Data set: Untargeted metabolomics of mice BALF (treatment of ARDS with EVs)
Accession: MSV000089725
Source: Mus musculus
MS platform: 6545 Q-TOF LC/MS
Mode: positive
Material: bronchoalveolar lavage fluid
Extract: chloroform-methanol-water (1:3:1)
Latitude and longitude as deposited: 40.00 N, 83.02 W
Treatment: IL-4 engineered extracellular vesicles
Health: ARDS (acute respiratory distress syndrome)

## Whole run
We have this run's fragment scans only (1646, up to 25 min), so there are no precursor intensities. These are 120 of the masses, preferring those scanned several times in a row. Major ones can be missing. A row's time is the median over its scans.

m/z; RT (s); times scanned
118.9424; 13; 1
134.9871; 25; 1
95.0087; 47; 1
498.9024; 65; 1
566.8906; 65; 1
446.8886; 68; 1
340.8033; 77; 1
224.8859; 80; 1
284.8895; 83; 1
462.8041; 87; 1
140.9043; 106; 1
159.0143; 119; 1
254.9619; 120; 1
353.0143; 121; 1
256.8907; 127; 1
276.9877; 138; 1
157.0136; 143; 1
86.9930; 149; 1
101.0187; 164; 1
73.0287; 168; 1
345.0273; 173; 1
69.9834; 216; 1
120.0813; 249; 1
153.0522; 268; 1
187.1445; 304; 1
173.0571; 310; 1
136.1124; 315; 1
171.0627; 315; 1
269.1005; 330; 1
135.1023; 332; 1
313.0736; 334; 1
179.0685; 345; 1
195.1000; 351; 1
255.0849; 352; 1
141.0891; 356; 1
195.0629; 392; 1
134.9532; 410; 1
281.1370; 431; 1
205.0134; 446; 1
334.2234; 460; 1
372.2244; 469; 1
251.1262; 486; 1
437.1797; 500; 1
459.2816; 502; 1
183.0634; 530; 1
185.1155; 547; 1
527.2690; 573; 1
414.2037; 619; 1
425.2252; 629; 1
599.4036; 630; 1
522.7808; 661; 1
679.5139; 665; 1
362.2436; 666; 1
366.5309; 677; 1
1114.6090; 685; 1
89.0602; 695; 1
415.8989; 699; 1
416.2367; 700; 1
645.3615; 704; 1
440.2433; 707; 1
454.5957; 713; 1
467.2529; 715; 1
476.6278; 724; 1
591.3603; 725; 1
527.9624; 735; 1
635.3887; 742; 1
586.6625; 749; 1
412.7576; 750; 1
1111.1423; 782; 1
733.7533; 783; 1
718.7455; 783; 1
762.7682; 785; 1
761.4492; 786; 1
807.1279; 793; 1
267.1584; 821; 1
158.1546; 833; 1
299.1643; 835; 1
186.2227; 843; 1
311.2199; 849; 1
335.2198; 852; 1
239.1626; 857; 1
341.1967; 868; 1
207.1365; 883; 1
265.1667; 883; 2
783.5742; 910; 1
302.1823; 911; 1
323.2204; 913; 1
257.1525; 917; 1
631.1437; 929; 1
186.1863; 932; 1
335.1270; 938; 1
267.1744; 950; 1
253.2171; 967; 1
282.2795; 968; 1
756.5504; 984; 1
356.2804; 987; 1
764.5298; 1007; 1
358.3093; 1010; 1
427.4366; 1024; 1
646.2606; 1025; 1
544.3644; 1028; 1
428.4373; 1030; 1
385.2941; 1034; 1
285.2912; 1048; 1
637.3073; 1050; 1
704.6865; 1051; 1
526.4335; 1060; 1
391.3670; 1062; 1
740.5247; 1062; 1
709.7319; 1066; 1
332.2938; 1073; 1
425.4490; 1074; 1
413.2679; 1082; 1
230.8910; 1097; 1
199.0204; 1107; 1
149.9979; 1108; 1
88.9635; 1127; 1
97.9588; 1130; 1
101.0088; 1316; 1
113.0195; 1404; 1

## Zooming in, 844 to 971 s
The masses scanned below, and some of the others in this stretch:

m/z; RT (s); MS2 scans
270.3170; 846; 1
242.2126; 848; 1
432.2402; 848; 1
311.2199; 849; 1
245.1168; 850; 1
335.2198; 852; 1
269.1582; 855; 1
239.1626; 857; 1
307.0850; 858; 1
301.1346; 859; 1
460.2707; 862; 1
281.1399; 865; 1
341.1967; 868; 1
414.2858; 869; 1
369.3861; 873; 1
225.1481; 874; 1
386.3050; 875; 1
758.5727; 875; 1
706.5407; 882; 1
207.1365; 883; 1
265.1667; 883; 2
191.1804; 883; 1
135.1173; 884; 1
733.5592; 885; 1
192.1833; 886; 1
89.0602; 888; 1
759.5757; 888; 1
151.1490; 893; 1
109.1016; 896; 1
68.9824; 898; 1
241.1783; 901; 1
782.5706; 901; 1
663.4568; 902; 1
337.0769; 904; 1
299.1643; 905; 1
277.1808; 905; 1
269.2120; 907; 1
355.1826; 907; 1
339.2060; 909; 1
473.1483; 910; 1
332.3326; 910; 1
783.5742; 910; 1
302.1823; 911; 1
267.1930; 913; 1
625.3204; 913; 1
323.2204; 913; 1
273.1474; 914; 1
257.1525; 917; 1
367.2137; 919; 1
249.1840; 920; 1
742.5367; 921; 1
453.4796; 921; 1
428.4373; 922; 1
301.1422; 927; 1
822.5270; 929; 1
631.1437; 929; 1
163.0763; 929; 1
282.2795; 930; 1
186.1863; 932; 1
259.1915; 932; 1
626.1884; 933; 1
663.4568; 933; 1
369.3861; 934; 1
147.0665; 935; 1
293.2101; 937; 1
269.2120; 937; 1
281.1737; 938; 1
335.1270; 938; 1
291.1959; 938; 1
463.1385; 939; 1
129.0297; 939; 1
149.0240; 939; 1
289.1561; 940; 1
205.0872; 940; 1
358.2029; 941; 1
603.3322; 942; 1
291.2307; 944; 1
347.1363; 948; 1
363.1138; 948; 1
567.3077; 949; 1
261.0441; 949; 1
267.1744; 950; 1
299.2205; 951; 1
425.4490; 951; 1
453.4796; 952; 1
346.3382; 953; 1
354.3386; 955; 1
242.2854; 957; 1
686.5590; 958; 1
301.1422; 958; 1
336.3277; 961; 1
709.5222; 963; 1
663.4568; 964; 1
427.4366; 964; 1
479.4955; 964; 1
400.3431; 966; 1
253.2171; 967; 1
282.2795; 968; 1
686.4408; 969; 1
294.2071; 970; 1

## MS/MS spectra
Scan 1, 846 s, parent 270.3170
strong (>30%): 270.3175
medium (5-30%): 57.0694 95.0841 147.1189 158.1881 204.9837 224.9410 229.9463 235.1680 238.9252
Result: Ion formula probably C18H40N+.

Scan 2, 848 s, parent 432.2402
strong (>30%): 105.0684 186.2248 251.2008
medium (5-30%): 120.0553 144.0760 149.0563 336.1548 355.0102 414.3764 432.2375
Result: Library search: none. Formula: undetermined.

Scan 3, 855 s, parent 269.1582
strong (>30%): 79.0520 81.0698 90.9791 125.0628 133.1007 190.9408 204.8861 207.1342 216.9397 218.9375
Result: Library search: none. Formula: undetermined.

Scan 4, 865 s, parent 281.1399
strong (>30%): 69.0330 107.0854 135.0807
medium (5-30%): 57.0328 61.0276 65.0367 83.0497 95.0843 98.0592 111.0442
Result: Composition C15H21O5+; not identified further.
Peak formulas, by exact mass: m/z 57.0328 C3H5O+ | m/z 61.0276 C2H5O2+ | m/z 69.0330 C4H5O+ | m/z 83.0497 C5H7O+ | m/z 107.0854 C8H11+ | m/z 111.0442 C6H7O2+ | m/z 135.0807 C9H11O+
Ranked candidates for C15H22O6 [M+H-H2O]+: Cc1ccc(C2OC(CO)C(O)C(C(O)CO)O2)cc1C 0.18 | Cc1ccc(C2OCC(O)C(C(O)C(O)CO)O2)cc1C 0.08 | other 0.74

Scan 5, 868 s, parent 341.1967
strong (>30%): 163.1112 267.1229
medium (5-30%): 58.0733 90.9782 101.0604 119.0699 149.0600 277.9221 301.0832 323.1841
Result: Likely formula C18H28O6 ([M+H]+, ion C18H29O6+).
Peak formulas, by exact mass: m/z 101.0604 C5H9O2+ | m/z 119.0699 C5H11O3+ | m/z 149.0600 C9H9O2+ | m/z 163.1112 C11H15O+ | m/z 267.1229 C14H19O5+ loss of C4H10O | m/z 323.1841 C18H27O5+ loss of H2O
Ranked candidates for C18H28O6 [M+H]+: CC(C)(C)c1cc(CCC(=O)OCC(CO)(CO)CO)ccc1O (in silico) 0.21 | other 0.79

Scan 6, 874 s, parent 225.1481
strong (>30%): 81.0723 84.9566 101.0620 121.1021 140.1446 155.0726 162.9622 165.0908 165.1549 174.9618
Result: Ion formula probably C13H21O3+. This spectrum alone may not be enough to confirm it. Much of the strong signal is not assigned to this ion.

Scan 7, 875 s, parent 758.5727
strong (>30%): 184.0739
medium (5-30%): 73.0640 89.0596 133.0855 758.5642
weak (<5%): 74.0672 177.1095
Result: Fragments are those of a phosphatidylcholine. Mass fits PC 34:2, C42H80NO8P, as [M+H]+.
Peak formulas, by exact mass: m/z 73.0640 C4H9O+ | m/z 184.0739 C5H15NO4P+ | m/z 758.5642 C42H81NO8P+ (precursor)

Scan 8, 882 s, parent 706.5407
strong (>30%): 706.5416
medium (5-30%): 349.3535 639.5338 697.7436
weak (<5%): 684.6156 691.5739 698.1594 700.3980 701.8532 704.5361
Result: Ion formula probably C38H77NO8P+.

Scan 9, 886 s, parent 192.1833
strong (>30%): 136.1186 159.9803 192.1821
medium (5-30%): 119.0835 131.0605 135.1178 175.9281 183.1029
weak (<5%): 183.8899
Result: Ion formula probably C14H23+. What was isolated is the M+1 isotope of that ion.

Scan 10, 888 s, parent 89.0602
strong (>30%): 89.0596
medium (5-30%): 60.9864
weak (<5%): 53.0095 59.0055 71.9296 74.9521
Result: Ion formula probably C4H9O2+.

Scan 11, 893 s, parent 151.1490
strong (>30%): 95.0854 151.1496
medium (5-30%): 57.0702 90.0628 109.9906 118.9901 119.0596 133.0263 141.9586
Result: Composition C11H19+; not identified further.

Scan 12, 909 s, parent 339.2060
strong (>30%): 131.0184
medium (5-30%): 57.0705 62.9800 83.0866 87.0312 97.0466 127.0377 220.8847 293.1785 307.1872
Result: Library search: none. Formula: undetermined.

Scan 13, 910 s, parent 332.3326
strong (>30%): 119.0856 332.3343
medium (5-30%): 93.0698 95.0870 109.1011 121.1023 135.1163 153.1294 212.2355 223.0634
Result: Likely formula C23H42N ([M]+, ion C23H42N+).
Peak formulas, by exact mass: m/z 93.0698 C7H9+ | m/z 109.1011 C8H13+ | m/z 119.0856 C9H11+ | m/z 135.1163 C10H15+ | m/z 332.3343 C23H42N+ (precursor)
Ranked candidates for C23H42N [M]+: dodecyl-[(4-ethylphenyl)methyl]-dimethylazanium, CCCCCCCCCCCC[N+](C)(C)Cc1ccc(CC)cc1 0.48 | other 0.52

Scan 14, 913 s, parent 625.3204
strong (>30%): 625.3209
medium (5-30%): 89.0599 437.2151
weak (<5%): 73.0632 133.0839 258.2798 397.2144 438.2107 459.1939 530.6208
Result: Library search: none. Formula: undetermined.

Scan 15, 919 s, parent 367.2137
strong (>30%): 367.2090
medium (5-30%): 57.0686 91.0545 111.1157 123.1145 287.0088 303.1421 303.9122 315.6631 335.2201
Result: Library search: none. Formula: undetermined.

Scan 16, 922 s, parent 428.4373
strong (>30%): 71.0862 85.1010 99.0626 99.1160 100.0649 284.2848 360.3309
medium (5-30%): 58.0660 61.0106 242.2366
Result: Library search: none. Formula: undetermined.

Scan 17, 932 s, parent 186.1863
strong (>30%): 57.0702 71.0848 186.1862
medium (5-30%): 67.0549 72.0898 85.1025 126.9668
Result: Composition C11H24NO+; not identified further.
Peak formulas, by exact mass: m/z 57.0702 C4H9+ | m/z 67.0549 C5H7+ | m/z 71.0848 C5H11+ | m/z 186.1862 C11H24NO+ (precursor)

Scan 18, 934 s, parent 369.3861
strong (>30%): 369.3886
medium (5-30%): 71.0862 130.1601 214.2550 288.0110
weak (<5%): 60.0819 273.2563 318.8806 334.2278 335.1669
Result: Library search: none. Formula: undetermined.

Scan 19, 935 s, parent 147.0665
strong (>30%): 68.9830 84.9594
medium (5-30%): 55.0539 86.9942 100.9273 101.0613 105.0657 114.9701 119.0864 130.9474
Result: Composition C6H11O4+; not identified further. This scan alone may not settle the call. Much of the strong signal is not assigned to this ion.

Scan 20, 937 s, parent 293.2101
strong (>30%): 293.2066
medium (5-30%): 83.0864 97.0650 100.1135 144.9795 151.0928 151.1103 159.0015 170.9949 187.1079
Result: Composition C16H30NaO3+; not identified further. Another ion of the same compound would help confirm this.

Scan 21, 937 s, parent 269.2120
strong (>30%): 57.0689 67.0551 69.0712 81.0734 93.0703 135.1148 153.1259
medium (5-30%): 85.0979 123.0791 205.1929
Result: Composition C16H29O3+; not identified further. This scan alone may not settle the call.

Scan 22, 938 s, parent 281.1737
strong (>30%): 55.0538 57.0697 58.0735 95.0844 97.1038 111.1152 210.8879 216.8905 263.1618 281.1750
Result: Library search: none. Formula: undetermined. Neutral losses: H2O to 263.1618.

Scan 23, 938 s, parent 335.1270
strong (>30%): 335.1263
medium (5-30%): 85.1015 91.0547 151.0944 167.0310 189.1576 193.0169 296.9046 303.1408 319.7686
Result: Ion formula probably C19H20NaO4+.

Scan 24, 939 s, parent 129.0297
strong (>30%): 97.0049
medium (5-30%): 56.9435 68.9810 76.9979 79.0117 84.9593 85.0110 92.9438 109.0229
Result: Ion formula probably C4H5N2O3+. This scan alone may not settle the call. Much of the strong signal is not assigned to this ion.

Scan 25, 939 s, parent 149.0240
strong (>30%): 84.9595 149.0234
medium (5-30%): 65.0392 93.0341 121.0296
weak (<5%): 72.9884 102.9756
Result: Ion formula probably C8H5O3+. Possibly formed in the source. Much of the strong signal is not assigned to this ion.

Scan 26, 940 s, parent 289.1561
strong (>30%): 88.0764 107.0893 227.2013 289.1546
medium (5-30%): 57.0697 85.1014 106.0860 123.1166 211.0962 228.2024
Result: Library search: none. Formula: undetermined.

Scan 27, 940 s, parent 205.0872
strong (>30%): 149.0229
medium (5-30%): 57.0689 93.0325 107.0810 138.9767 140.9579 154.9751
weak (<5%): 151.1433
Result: Composition C12H13O3+; not identified further.
Peak formulas, by exact mass: m/z 57.0689 C4H9+ | m/z 93.0325 C6H5O+ | m/z 149.0229 C8H5O3+ loss of C4H8
Ranked candidates for C12H14O4 [M+H-H2O]+: Diethyl phthalate, CCOC(=O)c1ccccc1C(=O)OCC 0.16 | Monobutyl phthalate, CCCCOC(=O)c1ccccc1C(=O)O 0.09 | other 0.75

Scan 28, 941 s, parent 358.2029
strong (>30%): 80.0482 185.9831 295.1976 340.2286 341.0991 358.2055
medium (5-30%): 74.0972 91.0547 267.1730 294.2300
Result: Ion formula probably C21H28NO4+. This scan alone may not settle the call. Much of the strong signal is not assigned to this ion.

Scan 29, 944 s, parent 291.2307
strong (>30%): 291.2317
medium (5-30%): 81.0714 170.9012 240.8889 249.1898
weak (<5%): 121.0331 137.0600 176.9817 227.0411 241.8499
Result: Composition C17H32NaO2+; not identified further. Another ion of the same compound would help confirm this.

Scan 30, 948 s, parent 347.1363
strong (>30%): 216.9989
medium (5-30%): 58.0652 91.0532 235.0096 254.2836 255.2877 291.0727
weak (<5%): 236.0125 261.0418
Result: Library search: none. Formula: undetermined. Neutral losses: C4H8 to 291.0727.

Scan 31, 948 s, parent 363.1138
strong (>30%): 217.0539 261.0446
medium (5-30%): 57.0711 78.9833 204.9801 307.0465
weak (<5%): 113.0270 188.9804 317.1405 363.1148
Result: Ion formula probably C18H20ClN2O4+. This scan alone may not settle the call.

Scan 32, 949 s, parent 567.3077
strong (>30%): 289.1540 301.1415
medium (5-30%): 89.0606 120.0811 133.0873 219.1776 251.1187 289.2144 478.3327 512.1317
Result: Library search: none. Formula: undetermined.

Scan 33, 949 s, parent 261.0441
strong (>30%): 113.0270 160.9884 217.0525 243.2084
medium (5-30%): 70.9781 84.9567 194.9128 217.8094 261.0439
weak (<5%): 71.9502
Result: Likely calcium adduct ion: CaC12H13O4+. This scan alone may not settle the call.

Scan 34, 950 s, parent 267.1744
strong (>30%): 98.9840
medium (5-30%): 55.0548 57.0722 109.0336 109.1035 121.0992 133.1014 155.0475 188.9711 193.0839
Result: Likely formula C12H27O4P ([M+H]+, ion C12H28O4P+).
Peak formulas, by exact mass: m/z 55.0548 C4H7+ | m/z 98.9840 H4O4P+ | m/z 133.1014 C10H13+ | m/z 155.0475 C4H12O4P+
Ranked candidates for C12H27O4P [M+H]+: Tributyl phosphate, CCCCOP(=O)(OCCCC)OCCCC 0.39 | Triisobutyl phosphate, CC(C)COP(=O)(OCC(C)C)OCC(C)C 0.04 | other 0.57

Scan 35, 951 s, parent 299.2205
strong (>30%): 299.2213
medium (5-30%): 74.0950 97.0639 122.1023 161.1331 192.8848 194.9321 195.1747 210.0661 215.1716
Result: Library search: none. Formula: undetermined.

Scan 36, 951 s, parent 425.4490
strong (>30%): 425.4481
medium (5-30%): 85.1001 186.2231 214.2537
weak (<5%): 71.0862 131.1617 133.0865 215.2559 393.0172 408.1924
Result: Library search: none. Formula: undetermined.

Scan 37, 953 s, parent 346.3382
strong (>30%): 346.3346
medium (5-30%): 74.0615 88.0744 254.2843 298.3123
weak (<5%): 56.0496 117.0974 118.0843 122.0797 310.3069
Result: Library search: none. Formula: undetermined.

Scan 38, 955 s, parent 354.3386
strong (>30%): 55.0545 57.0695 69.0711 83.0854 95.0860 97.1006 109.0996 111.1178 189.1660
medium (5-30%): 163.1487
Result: Ion formula probably C22H44NO2+.
Peak formulas, by exact mass: m/z 55.0545 C4H7+ | m/z 57.0695 C4H9+ | m/z 83.0854 C6H11+ | m/z 95.0860 C7H11+ | m/z 97.1006 C7H13+ | m/z 111.1178 C8H15+ | m/z 163.1487 C12H19+

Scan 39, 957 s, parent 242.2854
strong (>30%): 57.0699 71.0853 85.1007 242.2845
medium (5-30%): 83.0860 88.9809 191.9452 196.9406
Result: Composition C16H36N+; not identified further.
Peak formulas, by exact mass: m/z 57.0699 C4H9+ | m/z 71.0853 C5H11+ | m/z 83.0860 C6H11+ | m/z 85.1007 C6H13+ | m/z 242.2845 C16H36N+ (precursor)

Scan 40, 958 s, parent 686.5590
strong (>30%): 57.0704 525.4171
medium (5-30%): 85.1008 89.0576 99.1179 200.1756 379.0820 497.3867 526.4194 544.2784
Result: Likely formula C39H72O8 ([M+NH4]+, ion C39H76NO8+).
Peak formulas, by exact mass: m/z 57.0704 C4H9+ | m/z 85.1008 C6H13+ | m/z 99.1179 C7H15+ | m/z 497.3867 C29H53O6+ | m/z 525.4171 C31H57O6+
Ranked candidates for C39H72O8 [M+NH4]+: CCCCCCCCCC(=O)OCC(COC(=O)C(CC)CCCC)(COC(=O)C(CC)CCCC)COC(=O)C(CC)CCCC (in silico) 0.13 | other 0.87

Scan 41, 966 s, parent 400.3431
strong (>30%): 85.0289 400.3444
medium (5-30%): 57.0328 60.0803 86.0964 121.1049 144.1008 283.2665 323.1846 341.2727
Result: Composition C23H46NO4+; not identified further.
Peak formulas, by exact mass: m/z 57.0328 C3H5O+ | m/z 60.0803 C3H10N+ | m/z 85.0289 C4H5O2+ | m/z 86.0964 C5H12N+ | m/z 400.3444 C23H46NO4+ (precursor)

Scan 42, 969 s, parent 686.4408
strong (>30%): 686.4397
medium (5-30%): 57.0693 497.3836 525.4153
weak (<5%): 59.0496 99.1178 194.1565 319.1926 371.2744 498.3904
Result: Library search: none. Formula: undetermined.

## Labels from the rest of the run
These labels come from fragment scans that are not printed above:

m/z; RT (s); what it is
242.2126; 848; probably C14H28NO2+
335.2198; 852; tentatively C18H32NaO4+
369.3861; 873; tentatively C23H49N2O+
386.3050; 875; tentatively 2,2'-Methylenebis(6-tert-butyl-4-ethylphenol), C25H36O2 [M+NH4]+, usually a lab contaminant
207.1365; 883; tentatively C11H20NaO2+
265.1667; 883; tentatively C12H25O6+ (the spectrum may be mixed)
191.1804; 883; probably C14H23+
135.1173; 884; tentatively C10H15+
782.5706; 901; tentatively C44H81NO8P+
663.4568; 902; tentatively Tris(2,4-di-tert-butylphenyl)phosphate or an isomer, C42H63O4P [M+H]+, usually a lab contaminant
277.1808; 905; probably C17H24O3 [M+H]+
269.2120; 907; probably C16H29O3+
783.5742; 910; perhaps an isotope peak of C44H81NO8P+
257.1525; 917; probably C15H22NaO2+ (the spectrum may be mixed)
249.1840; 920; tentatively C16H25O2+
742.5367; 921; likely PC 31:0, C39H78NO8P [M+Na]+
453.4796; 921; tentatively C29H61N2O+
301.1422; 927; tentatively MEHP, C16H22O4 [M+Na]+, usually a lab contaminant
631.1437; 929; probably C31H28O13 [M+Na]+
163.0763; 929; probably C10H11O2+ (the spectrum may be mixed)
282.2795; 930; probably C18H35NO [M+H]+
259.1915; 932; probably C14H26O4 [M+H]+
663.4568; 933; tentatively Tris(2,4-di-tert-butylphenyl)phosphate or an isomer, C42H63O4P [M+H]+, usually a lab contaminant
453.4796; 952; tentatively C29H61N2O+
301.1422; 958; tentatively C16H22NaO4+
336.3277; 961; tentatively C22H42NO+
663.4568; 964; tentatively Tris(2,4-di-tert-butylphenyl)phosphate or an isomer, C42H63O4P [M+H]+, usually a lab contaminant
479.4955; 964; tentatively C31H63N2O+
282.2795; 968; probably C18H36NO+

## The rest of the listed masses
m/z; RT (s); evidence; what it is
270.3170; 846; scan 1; tentatively C18H40N+
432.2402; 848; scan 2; not assigned
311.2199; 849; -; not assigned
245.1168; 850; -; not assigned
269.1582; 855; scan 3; not assigned
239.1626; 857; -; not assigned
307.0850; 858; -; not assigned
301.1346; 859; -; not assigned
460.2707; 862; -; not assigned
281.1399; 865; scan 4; C15H21O5+
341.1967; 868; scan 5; probably C18H28O6 [M+H]+
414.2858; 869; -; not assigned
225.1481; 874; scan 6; tentatively C13H21O3+ (the spectrum may be mixed)
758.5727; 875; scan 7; PC 34:2, C42H80NO8P [M+H]+
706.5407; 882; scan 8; tentatively C38H77NO8P+
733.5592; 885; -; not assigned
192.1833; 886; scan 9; perhaps an isotope peak of C14H23+
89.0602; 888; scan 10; tentatively C4H9O2+
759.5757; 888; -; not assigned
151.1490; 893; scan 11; probably C11H19+
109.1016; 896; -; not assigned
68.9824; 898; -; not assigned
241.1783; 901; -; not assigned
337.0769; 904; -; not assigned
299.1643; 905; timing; probably [M+Na]+ of the molecule that gives 277.1808 (C17H24O3)
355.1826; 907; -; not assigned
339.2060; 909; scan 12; not assigned
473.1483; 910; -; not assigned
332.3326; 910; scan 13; probably C23H42N [M]+
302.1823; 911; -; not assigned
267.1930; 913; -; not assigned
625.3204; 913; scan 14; not assigned
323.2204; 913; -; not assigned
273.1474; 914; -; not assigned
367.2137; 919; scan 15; not assigned
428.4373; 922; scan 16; not assigned
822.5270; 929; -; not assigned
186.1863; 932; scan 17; C11H24NO+
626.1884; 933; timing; probably [M+NH4]+ of the molecule that gives 631.1437 (C31H28O13)
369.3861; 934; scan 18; not assigned
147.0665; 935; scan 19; probably C6H11O4+ (the spectrum may be mixed)
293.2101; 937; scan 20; probably C16H30NaO3+
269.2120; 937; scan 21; probably C16H29O3+
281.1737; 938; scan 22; not assigned
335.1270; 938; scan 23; tentatively C19H20NaO4+
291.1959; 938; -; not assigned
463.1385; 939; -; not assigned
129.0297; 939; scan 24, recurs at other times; tentatively C4H5N2O3+ (the spectrum may be mixed) (perhaps background, or a peak's tail)
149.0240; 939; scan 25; tentatively C8H5O3+ (the spectrum may be mixed)
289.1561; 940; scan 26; not assigned
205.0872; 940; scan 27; C12H13O3+
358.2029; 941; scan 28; tentatively C21H28NO4+ (the spectrum may be mixed)
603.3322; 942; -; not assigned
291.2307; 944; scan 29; probably C17H32NaO2+
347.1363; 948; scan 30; not assigned
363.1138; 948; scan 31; tentatively C18H20ClN2O4+
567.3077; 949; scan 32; not assigned
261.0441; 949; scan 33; probably a calcium adduct ion
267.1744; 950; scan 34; probably C12H27O4P [M+H]+
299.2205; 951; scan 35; not assigned
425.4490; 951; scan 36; not assigned
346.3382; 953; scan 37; not assigned
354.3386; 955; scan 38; tentatively C22H44NO2+
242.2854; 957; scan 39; C16H36N+
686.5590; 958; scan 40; probably C39H72O8 [M+NH4]+
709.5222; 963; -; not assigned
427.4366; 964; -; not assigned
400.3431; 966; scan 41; C23H46NO4+
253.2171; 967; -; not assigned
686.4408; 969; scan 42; not assigned
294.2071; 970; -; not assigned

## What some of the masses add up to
- At 905 s, 2 masses probably come from one molecule, C17H24O3: 277.1808 [M+H]+ and 299.1643 [M+Na]+.
- At 929 s, 2 masses probably come from one molecule, C31H28O13: 631.1437 [M+Na]+ and 626.1884 [M+NH4]+.